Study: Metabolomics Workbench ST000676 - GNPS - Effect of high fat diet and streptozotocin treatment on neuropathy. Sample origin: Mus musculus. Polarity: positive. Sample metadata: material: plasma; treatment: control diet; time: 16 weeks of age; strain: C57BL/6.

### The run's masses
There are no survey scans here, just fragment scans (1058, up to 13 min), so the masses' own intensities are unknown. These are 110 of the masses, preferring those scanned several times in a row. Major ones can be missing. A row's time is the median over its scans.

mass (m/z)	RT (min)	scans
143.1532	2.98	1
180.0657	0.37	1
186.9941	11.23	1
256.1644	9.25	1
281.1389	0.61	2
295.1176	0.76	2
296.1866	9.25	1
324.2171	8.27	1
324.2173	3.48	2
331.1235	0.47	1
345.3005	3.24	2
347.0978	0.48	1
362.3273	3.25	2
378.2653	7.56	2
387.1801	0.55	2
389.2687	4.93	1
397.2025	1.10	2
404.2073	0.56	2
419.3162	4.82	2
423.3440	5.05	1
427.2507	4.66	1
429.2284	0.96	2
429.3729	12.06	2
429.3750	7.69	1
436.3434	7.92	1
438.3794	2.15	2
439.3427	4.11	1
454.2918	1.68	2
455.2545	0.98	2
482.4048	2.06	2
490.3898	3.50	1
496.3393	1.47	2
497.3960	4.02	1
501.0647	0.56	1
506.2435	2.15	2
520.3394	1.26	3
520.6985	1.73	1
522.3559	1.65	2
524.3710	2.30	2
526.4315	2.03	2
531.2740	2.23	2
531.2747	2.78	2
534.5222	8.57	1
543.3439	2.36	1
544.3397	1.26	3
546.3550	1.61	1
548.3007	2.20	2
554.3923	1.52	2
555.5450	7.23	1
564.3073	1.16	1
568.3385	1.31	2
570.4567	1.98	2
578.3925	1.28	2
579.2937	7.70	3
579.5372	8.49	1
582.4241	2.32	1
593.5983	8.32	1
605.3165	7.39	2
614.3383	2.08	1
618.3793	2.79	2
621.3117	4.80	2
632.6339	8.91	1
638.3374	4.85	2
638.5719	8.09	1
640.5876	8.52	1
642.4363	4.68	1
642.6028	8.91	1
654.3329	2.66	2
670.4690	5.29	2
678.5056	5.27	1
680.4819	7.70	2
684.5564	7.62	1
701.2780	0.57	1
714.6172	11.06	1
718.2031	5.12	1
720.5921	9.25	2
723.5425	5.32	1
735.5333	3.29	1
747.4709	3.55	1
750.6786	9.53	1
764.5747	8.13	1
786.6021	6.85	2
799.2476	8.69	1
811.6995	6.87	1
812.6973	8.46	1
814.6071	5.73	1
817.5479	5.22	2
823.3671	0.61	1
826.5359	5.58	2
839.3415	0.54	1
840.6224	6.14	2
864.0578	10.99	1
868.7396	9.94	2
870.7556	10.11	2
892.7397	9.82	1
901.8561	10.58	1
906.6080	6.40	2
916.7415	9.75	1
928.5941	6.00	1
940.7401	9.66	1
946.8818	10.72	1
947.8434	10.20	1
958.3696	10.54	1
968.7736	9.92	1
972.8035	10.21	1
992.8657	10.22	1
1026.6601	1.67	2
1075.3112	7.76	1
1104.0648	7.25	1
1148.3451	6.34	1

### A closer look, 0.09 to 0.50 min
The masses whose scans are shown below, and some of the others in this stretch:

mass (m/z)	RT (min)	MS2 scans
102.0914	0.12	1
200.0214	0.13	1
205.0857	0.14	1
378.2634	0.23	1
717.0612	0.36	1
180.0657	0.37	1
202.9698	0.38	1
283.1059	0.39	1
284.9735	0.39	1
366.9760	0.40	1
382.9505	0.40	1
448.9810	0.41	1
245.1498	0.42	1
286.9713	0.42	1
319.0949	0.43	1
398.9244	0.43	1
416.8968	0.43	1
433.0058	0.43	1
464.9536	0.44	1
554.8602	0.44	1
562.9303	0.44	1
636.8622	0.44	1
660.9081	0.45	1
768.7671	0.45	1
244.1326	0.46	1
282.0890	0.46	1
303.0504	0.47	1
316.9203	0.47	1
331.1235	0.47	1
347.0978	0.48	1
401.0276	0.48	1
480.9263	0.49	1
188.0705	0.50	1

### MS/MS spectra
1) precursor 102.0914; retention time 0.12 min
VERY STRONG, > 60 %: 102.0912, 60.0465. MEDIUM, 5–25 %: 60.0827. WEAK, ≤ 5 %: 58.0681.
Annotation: Tentative composition C5H12NO+.

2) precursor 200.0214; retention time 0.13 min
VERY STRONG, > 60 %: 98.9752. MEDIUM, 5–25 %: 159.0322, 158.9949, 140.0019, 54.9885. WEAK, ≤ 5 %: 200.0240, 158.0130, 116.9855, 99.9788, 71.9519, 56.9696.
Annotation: Reads as calcium adduct ion (CaC6H10NO4+).

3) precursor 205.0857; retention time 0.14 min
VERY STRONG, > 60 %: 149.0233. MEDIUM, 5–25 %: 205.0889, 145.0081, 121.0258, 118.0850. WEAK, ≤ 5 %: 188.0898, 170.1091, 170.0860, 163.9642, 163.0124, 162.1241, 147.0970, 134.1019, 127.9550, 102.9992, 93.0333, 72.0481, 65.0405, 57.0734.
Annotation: [M+H-H2O]+ of C12H14O4, probably Monobutyl phthalate, CCCCOC(=O)c1ccccc1C(=O)O. Class: Benzene and substituted derivatives. A better scan would help confirm this.
Ranked candidates for C12H14O4 [M+H-H2O]+:
Monobutyl phthalate, CCCCOC(=O)c1ccccc1C(=O)O (0.76)
none of these (0.24)
Peaks:
149.0233 C8H5O3+ (loss of C4H8)

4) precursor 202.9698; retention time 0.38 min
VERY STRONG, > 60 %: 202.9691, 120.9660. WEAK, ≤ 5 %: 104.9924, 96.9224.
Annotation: Reads as salt cluster ion (C2H6O6PNa2+).

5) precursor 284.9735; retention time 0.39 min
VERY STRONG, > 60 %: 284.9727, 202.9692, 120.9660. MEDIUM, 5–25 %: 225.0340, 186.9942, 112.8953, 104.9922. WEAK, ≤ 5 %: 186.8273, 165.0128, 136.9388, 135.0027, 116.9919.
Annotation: Likely inorganic or metal-containing ion.

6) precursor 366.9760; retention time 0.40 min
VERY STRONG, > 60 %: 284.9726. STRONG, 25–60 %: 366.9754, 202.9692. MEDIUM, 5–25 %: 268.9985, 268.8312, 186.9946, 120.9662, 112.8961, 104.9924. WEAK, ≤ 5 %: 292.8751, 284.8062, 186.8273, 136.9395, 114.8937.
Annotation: Likely inorganic or metal-containing ion.

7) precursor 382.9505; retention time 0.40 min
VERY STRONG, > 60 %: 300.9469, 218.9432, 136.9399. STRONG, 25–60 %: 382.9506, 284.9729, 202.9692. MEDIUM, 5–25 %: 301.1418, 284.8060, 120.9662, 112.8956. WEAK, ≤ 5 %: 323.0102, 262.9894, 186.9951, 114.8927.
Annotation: Likely inorganic or metal-containing ion.

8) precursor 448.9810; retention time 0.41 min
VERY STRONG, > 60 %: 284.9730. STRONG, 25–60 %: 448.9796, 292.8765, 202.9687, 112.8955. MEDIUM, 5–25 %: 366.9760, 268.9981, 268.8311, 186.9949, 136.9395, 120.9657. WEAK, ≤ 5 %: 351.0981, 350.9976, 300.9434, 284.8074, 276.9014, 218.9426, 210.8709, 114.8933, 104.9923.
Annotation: Likely inorganic or metal-containing ion.

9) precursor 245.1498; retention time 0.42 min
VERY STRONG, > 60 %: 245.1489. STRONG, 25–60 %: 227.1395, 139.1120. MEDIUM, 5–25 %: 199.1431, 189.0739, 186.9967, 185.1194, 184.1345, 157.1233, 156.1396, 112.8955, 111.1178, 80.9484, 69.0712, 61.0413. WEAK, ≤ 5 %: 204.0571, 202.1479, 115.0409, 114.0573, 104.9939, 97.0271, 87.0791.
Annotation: The ion is C11H21N2O4+. A better scan would help confirm this.

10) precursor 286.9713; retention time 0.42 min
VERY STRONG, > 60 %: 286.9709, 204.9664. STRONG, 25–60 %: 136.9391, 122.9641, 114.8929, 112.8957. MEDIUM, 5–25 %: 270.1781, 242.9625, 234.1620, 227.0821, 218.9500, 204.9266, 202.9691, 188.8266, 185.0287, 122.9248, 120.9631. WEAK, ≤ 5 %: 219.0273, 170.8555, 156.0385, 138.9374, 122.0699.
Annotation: Likely inorganic or metal-containing ion.

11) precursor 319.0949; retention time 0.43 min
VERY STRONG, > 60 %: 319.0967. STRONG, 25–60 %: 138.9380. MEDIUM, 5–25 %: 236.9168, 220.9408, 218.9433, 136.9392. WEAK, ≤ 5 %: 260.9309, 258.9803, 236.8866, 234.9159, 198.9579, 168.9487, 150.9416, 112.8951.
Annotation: The ion is C15H20KO5+. Another ion of the same compound would help confirm this.

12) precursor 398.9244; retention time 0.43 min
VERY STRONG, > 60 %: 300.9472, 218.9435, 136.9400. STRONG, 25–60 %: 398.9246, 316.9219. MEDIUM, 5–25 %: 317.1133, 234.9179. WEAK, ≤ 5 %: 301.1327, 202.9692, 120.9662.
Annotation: Likely inorganic or metal-containing ion.

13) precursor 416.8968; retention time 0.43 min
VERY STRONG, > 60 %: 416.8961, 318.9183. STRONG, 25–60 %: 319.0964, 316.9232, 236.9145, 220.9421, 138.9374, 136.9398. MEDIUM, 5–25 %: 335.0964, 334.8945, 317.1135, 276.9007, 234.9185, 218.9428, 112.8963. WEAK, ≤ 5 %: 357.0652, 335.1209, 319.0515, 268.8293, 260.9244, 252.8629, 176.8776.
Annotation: Likely inorganic or metal-containing ion.

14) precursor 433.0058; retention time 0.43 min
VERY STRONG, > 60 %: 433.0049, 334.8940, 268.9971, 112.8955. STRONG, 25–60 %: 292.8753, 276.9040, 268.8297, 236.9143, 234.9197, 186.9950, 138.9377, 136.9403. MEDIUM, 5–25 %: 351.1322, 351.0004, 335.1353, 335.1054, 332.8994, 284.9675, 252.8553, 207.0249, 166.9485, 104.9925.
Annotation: Likely inorganic or metal-containing ion.

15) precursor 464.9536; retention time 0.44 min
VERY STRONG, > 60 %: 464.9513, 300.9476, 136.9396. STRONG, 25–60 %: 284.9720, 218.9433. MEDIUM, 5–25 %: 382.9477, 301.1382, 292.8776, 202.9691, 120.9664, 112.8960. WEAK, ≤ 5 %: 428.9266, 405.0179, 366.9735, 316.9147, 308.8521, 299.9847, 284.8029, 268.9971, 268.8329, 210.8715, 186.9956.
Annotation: Likely inorganic or metal-containing ion.

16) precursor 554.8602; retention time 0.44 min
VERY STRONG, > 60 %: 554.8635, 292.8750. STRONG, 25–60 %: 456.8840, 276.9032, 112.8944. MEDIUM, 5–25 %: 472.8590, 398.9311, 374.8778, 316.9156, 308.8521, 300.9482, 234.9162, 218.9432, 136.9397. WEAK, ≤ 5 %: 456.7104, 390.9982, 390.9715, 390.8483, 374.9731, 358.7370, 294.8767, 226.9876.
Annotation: Likely inorganic or metal-containing ion.

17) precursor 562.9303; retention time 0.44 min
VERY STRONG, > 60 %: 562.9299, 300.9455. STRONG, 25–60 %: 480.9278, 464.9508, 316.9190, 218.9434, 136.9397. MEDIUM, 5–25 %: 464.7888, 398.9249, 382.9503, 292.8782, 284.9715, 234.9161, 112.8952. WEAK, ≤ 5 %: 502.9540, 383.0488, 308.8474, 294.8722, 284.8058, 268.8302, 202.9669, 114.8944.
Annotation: Likely inorganic or metal-containing ion.

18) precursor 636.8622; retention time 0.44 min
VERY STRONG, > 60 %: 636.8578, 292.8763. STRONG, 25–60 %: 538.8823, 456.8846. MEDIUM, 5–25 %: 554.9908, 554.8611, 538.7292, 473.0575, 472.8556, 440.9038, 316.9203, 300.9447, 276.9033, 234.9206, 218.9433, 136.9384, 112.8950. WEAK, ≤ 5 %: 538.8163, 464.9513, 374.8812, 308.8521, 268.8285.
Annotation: Likely inorganic or metal-containing ion.

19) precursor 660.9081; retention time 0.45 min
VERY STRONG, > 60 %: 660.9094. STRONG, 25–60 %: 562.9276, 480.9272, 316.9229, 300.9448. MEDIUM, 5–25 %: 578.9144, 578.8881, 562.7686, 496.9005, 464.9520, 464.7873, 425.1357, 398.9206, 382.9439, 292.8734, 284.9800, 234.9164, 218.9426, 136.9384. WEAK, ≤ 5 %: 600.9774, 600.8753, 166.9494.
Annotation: Likely inorganic or metal-containing ion.

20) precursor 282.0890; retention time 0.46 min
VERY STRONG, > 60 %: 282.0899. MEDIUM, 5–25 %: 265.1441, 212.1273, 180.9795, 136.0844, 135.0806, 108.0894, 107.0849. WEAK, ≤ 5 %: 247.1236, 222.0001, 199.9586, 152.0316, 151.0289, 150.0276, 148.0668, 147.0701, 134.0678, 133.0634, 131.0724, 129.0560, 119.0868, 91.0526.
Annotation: The ion is C15H17KNO2+. Another ion of the same compound would help confirm this.

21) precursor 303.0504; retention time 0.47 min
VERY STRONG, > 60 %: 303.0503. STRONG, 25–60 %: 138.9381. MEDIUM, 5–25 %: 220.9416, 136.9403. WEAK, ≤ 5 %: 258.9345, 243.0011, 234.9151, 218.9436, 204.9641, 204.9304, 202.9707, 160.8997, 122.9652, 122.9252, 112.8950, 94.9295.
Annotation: Likely inorganic or metal-containing ion.

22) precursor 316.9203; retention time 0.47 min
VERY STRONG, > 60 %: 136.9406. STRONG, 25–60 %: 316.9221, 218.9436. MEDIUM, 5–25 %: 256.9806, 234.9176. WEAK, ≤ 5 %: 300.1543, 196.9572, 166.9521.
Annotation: Reads as salt cluster ion (C4H9O8PNaK2+).

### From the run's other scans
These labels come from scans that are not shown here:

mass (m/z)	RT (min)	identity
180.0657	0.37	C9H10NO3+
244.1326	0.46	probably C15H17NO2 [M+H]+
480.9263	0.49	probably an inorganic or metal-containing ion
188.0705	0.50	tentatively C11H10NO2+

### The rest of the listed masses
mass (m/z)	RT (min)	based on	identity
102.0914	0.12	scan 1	tentatively C5H12NO+
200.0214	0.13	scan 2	probably a calcium adduct ion
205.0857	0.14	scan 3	likely Monobutyl phthalate, C12H14O4 [M+H-H2O]+, usually a lab contaminant
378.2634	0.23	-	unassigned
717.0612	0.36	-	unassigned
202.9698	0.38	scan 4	probably a salt cluster ion
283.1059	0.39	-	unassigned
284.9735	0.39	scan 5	probably an inorganic or metal-containing ion
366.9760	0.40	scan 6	probably an inorganic or metal-containing ion
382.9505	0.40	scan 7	probably an inorganic or metal-containing ion
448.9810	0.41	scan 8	probably an inorganic or metal-containing ion
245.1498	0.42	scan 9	probably C11H21N2O4+
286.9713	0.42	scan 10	probably an inorganic or metal-containing ion
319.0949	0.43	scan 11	probably C15H20KO5+
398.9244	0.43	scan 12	probably an inorganic or metal-containing ion
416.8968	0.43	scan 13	probably an inorganic or metal-containing ion
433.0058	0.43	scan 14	probably an inorganic or metal-containing ion
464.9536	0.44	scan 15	probably an inorganic or metal-containing ion
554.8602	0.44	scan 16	probably an inorganic or metal-containing ion
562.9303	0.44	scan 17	probably an inorganic or metal-containing ion
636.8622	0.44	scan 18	probably an inorganic or metal-containing ion
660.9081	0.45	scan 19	probably an inorganic or metal-containing ion
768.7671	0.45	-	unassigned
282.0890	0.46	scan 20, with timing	probably [M+K]+ of the molecule that gives 244.1326 (C15H17NO2)
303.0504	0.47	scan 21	probably an inorganic or metal-containing ion
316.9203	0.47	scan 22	probably a salt cluster ion
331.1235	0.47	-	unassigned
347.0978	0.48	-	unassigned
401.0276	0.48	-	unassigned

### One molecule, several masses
- At 0.46 min, 2 masses probably come from one molecule, C15H17NO2: 244.1326 [M+H]+ and 282.0890 [M+K]+.